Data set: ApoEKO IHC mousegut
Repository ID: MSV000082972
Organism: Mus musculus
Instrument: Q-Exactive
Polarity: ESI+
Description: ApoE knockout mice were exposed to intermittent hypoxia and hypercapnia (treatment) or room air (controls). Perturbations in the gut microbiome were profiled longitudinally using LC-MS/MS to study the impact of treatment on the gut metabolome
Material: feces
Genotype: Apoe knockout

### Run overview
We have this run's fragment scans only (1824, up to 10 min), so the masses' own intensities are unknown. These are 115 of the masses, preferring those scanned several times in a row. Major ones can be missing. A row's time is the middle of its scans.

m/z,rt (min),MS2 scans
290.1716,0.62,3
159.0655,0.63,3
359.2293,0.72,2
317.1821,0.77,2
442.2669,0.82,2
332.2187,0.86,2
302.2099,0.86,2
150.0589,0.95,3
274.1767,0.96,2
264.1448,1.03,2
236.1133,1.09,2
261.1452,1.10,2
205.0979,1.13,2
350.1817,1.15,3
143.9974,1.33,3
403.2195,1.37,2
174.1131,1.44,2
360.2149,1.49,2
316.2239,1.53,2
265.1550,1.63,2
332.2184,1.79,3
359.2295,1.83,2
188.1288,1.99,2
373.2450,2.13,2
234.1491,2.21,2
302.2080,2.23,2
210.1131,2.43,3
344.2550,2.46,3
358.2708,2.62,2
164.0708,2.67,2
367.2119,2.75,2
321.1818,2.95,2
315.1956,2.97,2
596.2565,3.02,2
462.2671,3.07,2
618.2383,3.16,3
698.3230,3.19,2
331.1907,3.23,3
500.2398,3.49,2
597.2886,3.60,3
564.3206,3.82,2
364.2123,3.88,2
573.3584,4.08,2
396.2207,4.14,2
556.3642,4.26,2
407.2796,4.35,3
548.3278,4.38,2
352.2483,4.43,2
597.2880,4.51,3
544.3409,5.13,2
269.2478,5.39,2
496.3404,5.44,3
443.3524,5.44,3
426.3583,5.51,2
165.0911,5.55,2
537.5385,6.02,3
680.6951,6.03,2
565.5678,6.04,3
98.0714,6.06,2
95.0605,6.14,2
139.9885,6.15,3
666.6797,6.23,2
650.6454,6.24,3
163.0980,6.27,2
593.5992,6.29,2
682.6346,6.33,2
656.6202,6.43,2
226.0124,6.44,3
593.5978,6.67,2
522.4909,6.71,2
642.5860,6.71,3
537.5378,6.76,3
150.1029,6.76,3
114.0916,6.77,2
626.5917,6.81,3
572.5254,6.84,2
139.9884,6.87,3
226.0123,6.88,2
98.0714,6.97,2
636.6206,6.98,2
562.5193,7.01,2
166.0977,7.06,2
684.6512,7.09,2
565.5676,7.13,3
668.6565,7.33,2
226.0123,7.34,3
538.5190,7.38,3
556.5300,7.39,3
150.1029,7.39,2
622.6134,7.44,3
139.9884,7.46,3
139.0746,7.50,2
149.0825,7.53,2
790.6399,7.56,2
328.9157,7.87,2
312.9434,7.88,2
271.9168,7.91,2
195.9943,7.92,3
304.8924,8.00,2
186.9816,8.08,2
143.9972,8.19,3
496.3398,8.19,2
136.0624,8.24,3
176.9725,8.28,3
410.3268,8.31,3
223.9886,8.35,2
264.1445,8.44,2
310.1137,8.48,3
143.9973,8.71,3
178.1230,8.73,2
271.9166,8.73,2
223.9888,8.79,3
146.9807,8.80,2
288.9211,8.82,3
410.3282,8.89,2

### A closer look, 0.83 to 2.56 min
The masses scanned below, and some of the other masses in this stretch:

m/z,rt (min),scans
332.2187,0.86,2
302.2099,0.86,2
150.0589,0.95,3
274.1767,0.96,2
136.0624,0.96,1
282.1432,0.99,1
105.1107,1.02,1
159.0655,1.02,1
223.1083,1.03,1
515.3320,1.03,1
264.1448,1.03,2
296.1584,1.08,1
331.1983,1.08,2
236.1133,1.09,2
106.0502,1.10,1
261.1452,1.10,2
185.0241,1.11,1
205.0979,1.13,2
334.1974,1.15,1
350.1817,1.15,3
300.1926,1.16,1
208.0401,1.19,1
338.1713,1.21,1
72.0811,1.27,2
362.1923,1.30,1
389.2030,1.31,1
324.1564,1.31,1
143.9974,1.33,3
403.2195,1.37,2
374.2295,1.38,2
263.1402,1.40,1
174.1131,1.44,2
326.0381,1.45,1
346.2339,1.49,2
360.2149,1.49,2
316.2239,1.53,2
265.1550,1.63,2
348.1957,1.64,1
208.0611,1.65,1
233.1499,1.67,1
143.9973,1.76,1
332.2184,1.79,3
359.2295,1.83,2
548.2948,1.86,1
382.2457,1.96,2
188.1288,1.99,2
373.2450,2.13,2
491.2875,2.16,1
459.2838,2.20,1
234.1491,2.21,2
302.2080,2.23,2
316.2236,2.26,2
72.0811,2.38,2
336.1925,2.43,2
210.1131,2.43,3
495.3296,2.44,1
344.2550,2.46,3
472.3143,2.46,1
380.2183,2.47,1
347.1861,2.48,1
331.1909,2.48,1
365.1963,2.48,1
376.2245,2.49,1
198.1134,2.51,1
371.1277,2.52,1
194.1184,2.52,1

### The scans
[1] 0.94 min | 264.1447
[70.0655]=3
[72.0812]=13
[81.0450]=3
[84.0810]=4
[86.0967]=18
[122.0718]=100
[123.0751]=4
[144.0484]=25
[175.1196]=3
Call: Tentative composition C11H22NO6+. The call may need more than this one scan.

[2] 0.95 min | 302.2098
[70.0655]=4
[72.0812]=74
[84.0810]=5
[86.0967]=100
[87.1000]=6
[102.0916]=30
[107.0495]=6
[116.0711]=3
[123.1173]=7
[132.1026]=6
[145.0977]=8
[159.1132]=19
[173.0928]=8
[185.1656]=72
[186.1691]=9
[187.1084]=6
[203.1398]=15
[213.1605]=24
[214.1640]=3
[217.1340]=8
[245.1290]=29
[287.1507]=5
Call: Fragments with one fitting formula: 145.0977 C6H13N2O2+, 132.1026 C6H14NO2+, 123.1173 C9H15+, 107.0495 C7H7O+, 102.0916 C5H12NO+, 86.0967 C5H12N+, 72.0812 C4H10N+. Often a marker: 86.0967 (leucine or isoleucine immonium); isomers are possible.

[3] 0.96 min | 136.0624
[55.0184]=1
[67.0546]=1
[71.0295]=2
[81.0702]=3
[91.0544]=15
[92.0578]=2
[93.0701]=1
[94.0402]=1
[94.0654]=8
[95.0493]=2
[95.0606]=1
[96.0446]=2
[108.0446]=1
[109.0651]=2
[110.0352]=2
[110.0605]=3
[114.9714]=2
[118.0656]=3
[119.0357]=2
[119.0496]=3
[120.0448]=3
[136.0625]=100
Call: Tentative composition C5H6N5+.

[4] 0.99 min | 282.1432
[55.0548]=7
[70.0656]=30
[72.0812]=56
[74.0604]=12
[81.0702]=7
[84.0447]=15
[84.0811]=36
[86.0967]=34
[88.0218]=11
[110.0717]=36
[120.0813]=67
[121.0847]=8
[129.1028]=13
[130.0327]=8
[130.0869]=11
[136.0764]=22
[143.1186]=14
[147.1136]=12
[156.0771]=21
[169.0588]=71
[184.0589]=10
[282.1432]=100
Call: Likely formula C11H21N3O4 ([M+Na]+, ion C11H21N3NaO4+).
Peak formulas, by exact mass:
m/z 55.0548 C4H7+
m/z 70.0656 C4H8N+
m/z 72.0812 C4H10N+
m/z 74.0604 C3H8NO+
m/z 81.0702 C6H9+
m/z 84.0447 C4H6NO+
m/z 84.0811 C5H10N+
m/z 86.0967 C5H12N+
m/z 110.0717 C5H8N3+
m/z 120.0813 C8H10N+
m/z 129.1028 C6H13N2O+
m/z 130.0869 C6H12NO2+
m/z 136.0764 C8H10NO+
m/z 143.1186 C7H15N2O+
m/z 147.1136 C6H15N2O2+
m/z 156.0771 C6H10N3O2+
m/z 169.0588 C5H10N2NaO3+
m/z 184.0589 C6H11NNaO4+
m/z 282.1432 C11H21N3NaO4+ (precursor)

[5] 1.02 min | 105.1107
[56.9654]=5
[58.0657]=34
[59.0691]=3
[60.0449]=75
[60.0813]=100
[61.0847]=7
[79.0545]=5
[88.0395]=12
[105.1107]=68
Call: No confident match or formula.

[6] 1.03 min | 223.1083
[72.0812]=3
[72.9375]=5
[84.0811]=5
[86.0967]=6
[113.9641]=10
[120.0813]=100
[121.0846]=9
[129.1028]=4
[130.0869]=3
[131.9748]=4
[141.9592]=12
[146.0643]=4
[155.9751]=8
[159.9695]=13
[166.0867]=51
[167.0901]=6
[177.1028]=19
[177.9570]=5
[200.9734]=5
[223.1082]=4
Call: [M+H]+ of C11H14N2O3; probably Glycyl-phenylalanine, NCC(=O)NC(Cc1ccccc1)C(=O)O or a near isomer. Class: Carboxylic acids and derivatives.
Peak formulas, by exact mass:
m/z 84.0811 C5H10N+
m/z 86.0967 C5H12N+
m/z 120.0813 C8H10N+
m/z 166.0867 C9H12NO2+
m/z 177.1028 C10H13N2O+
m/z 223.1082 C11H15N2O3+ (precursor)

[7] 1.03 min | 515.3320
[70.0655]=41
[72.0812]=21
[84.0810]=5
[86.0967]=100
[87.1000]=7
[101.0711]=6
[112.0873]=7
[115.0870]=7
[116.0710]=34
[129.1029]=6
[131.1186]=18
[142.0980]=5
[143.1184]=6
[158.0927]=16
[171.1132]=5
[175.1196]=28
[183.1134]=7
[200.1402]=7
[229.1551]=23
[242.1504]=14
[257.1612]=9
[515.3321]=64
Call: Tentative composition C22H43N8O6+.
Peak formulas, by exact mass:
m/z 70.0655 C4H8N+
m/z 72.0812 C4H10N+
m/z 84.0810 C5H10N+
m/z 86.0967 C5H12N+
m/z 101.0711 C4H9N2O+
m/z 112.0873 C5H10N3+
m/z 115.0870 C5H11N2O+
m/z 116.0710 C5H10NO2+
m/z 129.1029 C6H13N2O+
m/z 131.1186 C6H15N2O+
m/z 142.0980 C6H12N3O+
m/z 143.1184 C7H15N2O+
m/z 158.0927 C6H12N3O2+
m/z 171.1132 C8H15N2O2+
m/z 175.1196 C6H15N4O2+
m/z 183.1134 C9H15N2O2+
m/z 200.1402 C9H18N3O2+
m/z 229.1551 C11H21N2O3+
m/z 242.1504 C11H20N3O3+
m/z 257.1612 C11H21N4O3+
m/z 515.3321 C22H43N8O6+ (precursor)

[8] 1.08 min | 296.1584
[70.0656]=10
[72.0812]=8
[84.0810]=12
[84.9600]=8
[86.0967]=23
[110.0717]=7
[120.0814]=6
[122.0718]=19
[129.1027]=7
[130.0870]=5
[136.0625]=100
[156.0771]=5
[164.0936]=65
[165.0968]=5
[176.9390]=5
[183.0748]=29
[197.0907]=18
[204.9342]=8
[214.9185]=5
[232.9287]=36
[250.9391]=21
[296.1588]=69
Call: Likely formula C12H23N3O4 ([M+Na]+, ion C12H23N3NaO4+). Another ion of the same compound would help confirm this.
Peak formulas, by exact mass:
m/z 70.0656 C4H8N+
m/z 72.0812 C4H10N+
m/z 84.0810 C5H10N+
m/z 86.0967 C5H12N+
m/z 110.0717 C5H8N3+
m/z 120.0814 C8H10N+
m/z 122.0718 C6H8N3+
m/z 129.1027 C6H13N2O+
m/z 130.0870 C6H12NO2+
m/z 136.0625 C7H8N2O+•
m/z 156.0771 C6H10N3O2+
m/z 183.0748 C6H12N2NaO3+
m/z 197.0907 C7H14N2NaO3+
m/z 296.1588 C12H23N3NaO4+ (precursor)

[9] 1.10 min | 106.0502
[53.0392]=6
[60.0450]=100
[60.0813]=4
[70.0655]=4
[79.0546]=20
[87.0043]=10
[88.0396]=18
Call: Likely SERINE, NC(CO)C(=O)O (C3H7NO3, [M+H]+). Class: Carboxylic acids and derivatives.
Peak formulas, by exact mass:
m/z 60.0450 C2H6NO+
m/z 88.0396 C3H6NO2+
Structure candidates for C3H7NO3 [M+H]+, most likely first:
SERINE, NC(CO)C(=O)O: 85%
not listed: 15%

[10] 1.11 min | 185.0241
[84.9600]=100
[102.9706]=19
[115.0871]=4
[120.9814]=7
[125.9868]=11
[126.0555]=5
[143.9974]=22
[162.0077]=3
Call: Reads as calcium adduct ion (CaC5H9N2O3+).

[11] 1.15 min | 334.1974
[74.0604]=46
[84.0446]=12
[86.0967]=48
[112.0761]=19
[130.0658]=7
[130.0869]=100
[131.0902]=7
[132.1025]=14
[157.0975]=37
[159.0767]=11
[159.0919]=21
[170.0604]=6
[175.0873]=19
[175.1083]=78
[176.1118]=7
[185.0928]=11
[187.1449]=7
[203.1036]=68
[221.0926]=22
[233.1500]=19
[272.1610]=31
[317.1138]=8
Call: [M+H]+ of C14H27N3O6; a weak lead is Thr-Thr-Leu, CC(C)CC(NC(=O)C(NC(=O)C(N)C(C)O)C(C)O)C(=O)O or something close to it.
Peak formulas, by exact mass:
m/z 74.0604 C3H8NO+
m/z 84.0446 C4H6NO+
m/z 86.0967 C5H12N+
m/z 112.0761 C6H10NO+
m/z 130.0658 C9H8N+
m/z 130.0869 C6H12NO2+
m/z 132.1025 C6H14NO2+
m/z 157.0975 C7H13N2O2+
m/z 159.0767 C6H11N2O3+
m/z 159.0919 C10H11N2+
m/z 170.0604 C11H8NO+
m/z 175.0873 C10H11N2O+
m/z 175.1083 C7H15N2O3+
m/z 185.0928 C8H13N2O3+
m/z 187.1449 C9H19N2O2+
m/z 203.1036 C8H15N2O4+
m/z 221.0926 C11H13N2O3+
m/z 233.1500 C10H21N2O4+
m/z 272.1610 C12H22N3O4+
Structure candidates for C14H27N3O6 [M+H]+, most likely first:
Thr-Thr-Leu, CC(C)CC(NC(=O)C(NC(=O)C(N)C(C)O)C(C)O)C(=O)O: 19%
Thr-Thr-Ile, CCC(C)C(NC(=O)C(NC(=O)C(N)C(C)O)C(C)O)C(=O)O: 7%
not listed: 74%

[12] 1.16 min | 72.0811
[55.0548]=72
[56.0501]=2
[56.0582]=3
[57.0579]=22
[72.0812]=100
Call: Tentative composition C4H10N+.
Peak formulas, by exact mass:
m/z 55.0548 C4H7+
m/z 72.0812 C4H10N+ (precursor)

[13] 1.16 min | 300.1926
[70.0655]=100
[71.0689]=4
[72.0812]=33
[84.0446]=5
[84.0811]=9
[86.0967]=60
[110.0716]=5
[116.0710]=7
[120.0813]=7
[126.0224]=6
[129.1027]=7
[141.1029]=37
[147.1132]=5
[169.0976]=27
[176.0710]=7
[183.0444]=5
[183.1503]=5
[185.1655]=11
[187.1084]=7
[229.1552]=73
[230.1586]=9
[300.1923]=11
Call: [M+H]+ of C14H25N3O4; a weak lead is Ala-Pro-Ile, CCC(C)C(NC(=O)C1CCCN1C(=O)C(C)N)C(=O)O or something close to it. Class: Carboxylic acids and derivatives.
Peak formulas, by exact mass:
m/z 70.0655 C4H8N+
m/z 72.0812 C4H10N+
m/z 84.0446 C4H6NO+
m/z 84.0811 C5H10N+
m/z 86.0967 C5H12N+
m/z 110.0716 C5H8N3+
m/z 116.0710 C5H10NO2+
m/z 120.0813 C8H10N+
m/z 129.1027 C6H13N2O+
m/z 141.1029 C7H13N2O+
m/z 147.1132 C6H15N2O2+
m/z 169.0976 C8H13N2O2+
m/z 183.1503 C10H19N2O+
m/z 185.1655 C10H21N2O+
m/z 187.1084 C8H15N2O3+
m/z 229.1552 C11H21N2O3+
m/z 300.1923 C14H26N3O4+ (precursor)
Structure candidates for C14H25N3O4 [M+H]+, most likely first:
Ala-Pro-Ile, CCC(C)C(NC(=O)C1CCCN1C(=O)C(C)N)C(=O)O: 11%
Ala-Pro-Leu, CC(C)CC(NC(=O)C1CCCN1C(=O)C(C)N)C(=O)O: 5%
not listed: 84%

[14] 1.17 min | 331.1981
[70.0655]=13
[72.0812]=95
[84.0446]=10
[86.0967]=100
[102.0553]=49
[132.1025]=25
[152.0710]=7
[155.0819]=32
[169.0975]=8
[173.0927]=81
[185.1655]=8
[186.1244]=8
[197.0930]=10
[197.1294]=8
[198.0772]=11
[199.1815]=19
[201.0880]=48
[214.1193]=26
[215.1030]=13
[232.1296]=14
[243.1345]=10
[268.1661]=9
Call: Likely formula C14H26N4O5 ([M+H]+, ion C14H27N4O5+).
Peak formulas, by exact mass:
m/z 70.0655 C4H8N+
m/z 72.0812 C4H10N+
m/z 84.0446 C4H6NO+
m/z 86.0967 C5H12N+
m/z 102.0553 C4H8NO2+
m/z 132.1025 C6H14NO2+
m/z 152.0710 C8H10NO2+
m/z 155.0819 C7H11N2O2+
m/z 169.0975 C8H13N2O2+
m/z 173.0927 C7H13N2O3+
m/z 185.1655 C10H21N2O+
m/z 186.1244 C8H16N3O2+
m/z 197.0930 C9H13N2O3+
m/z 197.1294 C10H17N2O2+
m/z 198.0772 C9H12NO4+
m/z 199.1815 C11H23N2O+
m/z 201.0880 C8H13N2O4+
m/z 214.1193 C9H16N3O3+
m/z 215.1030 C9H15N2O4+
m/z 232.1296 C9H18N3O4+
m/z 243.1345 C11H19N2O4+
m/z 268.1661 C13H22N3O3+

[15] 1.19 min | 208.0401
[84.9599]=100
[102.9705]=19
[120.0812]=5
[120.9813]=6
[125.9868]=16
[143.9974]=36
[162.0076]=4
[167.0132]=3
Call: Reads as calcium adduct ion (CaC7H10N3O2+).

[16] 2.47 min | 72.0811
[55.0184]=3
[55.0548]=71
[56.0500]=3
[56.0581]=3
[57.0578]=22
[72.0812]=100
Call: Tentative composition C4H10N+. Possibly formed in the source.
Peak formulas, by exact mass:
m/z 55.0548 C4H7+
m/z 72.0812 C4H10N+ (precursor)

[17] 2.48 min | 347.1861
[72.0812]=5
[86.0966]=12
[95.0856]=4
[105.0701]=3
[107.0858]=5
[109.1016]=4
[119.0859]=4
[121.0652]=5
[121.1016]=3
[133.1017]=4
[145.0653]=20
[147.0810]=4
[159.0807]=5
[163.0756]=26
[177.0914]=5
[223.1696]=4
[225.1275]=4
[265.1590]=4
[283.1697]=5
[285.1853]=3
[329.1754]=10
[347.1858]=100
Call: Mass differences fit H2O to 329.1754, CH2O2 + H2O to 283.1697. Fragments with one fitting formula: 133.1017 C10H13+, 121.1016 C9H13+, 121.0652 C8H9O+, 119.0859 C9H11+, 109.1016 C8H13+, 107.0858 C8H11+, 105.0701 C8H9+, 95.0856 C7H11+, 86.0966 C5H12N+, 72.0812 C4H10N+. Often a marker: 86.0966 (leucine or isoleucine immonium); isomers are possible.

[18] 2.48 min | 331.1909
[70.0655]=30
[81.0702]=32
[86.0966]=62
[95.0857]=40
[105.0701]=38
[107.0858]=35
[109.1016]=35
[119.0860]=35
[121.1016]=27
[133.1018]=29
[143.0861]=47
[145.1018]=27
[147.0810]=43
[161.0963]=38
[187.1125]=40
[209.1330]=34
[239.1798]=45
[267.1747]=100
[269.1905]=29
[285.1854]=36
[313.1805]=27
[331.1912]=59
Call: Mass differences fit H2O to 313.1805, CH2O2 to 285.1854, CH2O2 + H2O to 267.1747. Fragments with one fitting formula: 145.1018 C11H13+, 143.0861 C11H11+, 133.1018 C10H13+, 121.1016 C9H13+, 119.0860 C9H11+, 109.1016 C8H13+, 107.0858 C8H11+, 105.0701 C8H9+, 95.0857 C7H11+, 86.0966 C5H12N+, 81.0702 C6H9+, 70.0655 C4H8N+. Often a marker: 86.0966 (leucine or isoleucine immonium), 70.0655 (proline immonium); isomers are possible.

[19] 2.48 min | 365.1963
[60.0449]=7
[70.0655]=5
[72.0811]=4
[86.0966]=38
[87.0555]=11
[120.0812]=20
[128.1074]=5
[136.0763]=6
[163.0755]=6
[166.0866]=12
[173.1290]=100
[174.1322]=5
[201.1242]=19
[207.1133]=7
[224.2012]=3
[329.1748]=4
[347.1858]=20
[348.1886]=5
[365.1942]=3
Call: Mass differences fit H2O to 347.1858. Fragments with one fitting formula: 173.1290 C8H17N2O2+, 136.0763 C8H10NO+, 120.0812 C8H10N+, 87.0555 C3H7N2O+, 86.0966 C5H12N+, 60.0449 C2H6NO+. Often a marker: 120.0812 (phenylalanine immonium), 86.0966 (leucine or isoleucine immonium); isomers are possible.

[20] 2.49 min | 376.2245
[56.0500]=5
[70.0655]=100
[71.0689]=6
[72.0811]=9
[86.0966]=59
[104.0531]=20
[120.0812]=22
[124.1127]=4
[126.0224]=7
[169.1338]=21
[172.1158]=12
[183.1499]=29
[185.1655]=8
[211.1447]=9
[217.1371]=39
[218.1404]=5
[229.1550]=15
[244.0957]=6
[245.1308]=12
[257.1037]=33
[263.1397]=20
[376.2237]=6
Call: Likely formula C20H29N3O4 ([M+H]+, ion C20H30N3O4+).
Peak formulas, by exact mass:
m/z 56.0500 C3H6N+
m/z 70.0655 C4H8N+
m/z 72.0811 C4H10N+
m/z 86.0966 C5H12N+
m/z 120.0812 C8H10N+
m/z 124.1127 C8H14N+
m/z 169.1338 C9H17N2O+
m/z 183.1499 C10H19N2O+
m/z 185.1655 C10H21N2O+
m/z 211.1447 C11H19N2O2+
m/z 229.1550 C11H21N2O3+
m/z 263.1397 C14H19N2O3+
m/z 376.2237 C20H30N3O4+ (precursor)

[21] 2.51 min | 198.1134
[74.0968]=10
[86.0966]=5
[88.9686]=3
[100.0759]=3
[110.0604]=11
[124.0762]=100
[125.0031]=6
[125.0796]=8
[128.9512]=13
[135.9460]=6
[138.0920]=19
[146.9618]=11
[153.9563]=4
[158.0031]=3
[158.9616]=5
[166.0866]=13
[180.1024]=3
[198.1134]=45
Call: Likely formula C10H15NO3 ([M+H]+, ion C10H16NO3+).
Peak formulas, by exact mass:
m/z 74.0968 C4H12N+
m/z 86.0966 C5H12N+
m/z 110.0604 C6H8NO+
m/z 124.0762 C7H10NO+
m/z 138.0920 C8H12NO+
m/z 166.0866 C9H12NO2+
m/z 198.1134 C10H16NO3+ (precursor)
Structure candidates for C10H15NO3 [M+H]+, most likely first:
2-Carbomethoxytropinone, COC(=O)C1C(=O)CC2CCC1N2C: 8%
(4-ethyl-1-methyl-5-oxo-2H-pyrrol-2-yl) propanoate, CCC(=O)OC1C=C(CC)C(=O)N1C: 3%
not listed: 89%

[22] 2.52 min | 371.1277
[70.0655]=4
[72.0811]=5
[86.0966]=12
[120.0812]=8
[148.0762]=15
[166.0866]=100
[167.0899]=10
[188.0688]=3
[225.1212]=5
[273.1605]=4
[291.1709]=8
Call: Tentative formulas, best first: C16H23N2O6S+, score 0.39. Fragments with one fitting formula: 120.0812 C8H10N+, 86.0966 C5H12N+, 72.0811 C4H10N+.

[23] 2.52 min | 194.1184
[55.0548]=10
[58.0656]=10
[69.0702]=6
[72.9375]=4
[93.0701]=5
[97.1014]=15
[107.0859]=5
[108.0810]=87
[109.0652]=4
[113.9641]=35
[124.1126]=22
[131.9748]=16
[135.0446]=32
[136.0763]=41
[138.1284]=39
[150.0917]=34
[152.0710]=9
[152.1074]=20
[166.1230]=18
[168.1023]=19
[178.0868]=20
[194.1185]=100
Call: Likely formula C11H15NO2 ([M+H]+, ion C11H16NO2+).
Peak formulas, by exact mass:
m/z 55.0548 C4H7+
m/z 58.0656 C3H8N+
m/z 69.0702 C5H9+
m/z 93.0701 C7H9+
m/z 97.1014 C7H13+
m/z 107.0859 C8H11+
m/z 108.0810 C7H10N+
m/z 109.0652 C7H9O+
m/z 124.1126 C8H14N+
m/z 135.0446 C8H7O2+
m/z 136.0763 C8H10NO+
m/z 138.1284 C9H16N+
m/z 150.0917 C9H12NO+
m/z 152.0710 C8H10NO2+
m/z 152.1074 C9H14NO+
m/z 166.1230 C10H16NO+
m/z 168.1023 C9H14NO2+
m/z 178.0868 C10H12NO2+
m/z 194.1185 C11H16NO2+ (precursor)

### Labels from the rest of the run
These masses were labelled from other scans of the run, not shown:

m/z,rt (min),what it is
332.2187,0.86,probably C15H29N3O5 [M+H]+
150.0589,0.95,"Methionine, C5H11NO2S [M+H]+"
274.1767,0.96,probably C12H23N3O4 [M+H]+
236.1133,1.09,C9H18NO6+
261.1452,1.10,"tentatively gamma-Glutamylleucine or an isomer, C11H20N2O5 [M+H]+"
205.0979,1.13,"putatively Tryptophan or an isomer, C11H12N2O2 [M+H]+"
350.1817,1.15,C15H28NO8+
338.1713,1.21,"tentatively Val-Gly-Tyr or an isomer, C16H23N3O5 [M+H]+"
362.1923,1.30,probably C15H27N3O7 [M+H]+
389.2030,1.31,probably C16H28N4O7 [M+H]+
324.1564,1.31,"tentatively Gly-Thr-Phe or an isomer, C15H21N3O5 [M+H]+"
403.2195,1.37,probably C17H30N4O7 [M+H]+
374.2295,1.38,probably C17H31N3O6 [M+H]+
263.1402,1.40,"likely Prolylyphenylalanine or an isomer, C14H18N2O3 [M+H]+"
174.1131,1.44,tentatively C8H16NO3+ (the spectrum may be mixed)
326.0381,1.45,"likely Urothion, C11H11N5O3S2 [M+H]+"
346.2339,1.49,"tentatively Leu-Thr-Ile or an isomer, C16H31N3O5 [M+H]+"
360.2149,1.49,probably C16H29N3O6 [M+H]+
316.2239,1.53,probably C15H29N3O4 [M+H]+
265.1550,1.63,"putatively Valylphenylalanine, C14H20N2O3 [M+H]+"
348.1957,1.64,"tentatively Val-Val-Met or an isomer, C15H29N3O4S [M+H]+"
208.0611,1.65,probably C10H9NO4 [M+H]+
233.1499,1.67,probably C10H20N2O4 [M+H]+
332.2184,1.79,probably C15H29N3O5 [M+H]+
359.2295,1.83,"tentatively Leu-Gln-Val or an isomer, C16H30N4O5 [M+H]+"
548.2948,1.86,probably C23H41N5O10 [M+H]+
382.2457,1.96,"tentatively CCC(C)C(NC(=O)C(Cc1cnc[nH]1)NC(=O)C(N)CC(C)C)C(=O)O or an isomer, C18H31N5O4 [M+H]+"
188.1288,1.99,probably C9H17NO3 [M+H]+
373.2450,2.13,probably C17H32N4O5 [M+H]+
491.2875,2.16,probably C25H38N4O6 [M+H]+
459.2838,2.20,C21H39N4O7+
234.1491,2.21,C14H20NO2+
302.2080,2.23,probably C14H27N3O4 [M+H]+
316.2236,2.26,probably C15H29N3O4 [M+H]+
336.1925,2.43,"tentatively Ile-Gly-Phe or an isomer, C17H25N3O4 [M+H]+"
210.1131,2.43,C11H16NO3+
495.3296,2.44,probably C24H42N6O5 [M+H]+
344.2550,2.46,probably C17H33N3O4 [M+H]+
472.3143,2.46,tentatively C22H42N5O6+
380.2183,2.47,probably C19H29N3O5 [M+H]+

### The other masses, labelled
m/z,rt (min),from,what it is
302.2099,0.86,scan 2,unknown
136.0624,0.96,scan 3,tentatively C5H6N5+
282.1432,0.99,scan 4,probably C11H21N3O4 [M+Na]+
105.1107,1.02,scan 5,unknown
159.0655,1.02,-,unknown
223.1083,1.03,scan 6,"likely Glycyl-phenylalanine or an isomer, C11H14N2O3 [M+H]+"
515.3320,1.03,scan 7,tentatively C22H43N8O6+
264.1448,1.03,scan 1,tentatively C11H22NO6+
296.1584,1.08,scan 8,probably C12H23N3O4 [M+Na]+
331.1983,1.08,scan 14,probably C14H26N4O5 [M+H]+
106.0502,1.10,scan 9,"likely SERINE, C3H7NO3 [M+H]+"
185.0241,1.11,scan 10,probably a calcium adduct ion
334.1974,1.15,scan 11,"tentatively Thr-Thr-Leu or an isomer, C14H27N3O6 [M+H]+"
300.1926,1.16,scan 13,"tentatively Ala-Pro-Ile or an isomer, C14H25N3O4 [M+H]+"
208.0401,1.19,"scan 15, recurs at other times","probably a calcium adduct ion (perhaps background, or a peak's tail)"
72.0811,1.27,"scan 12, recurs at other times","tentatively C4H10N+ (perhaps background, or a peak's tail)"
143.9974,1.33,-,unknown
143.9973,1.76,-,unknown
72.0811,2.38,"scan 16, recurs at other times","tentatively C4H10N+ (perhaps background, or a peak's tail)"
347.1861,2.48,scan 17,unknown
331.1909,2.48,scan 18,unknown
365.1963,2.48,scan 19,unknown
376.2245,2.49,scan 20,probably C20H29N3O4 [M+H]+
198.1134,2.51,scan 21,probably C10H15NO3 [M+H]+
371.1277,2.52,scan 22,unknown
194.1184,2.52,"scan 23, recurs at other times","probably C11H15NO2 [M+H]+ (perhaps background, or a peak's tail)"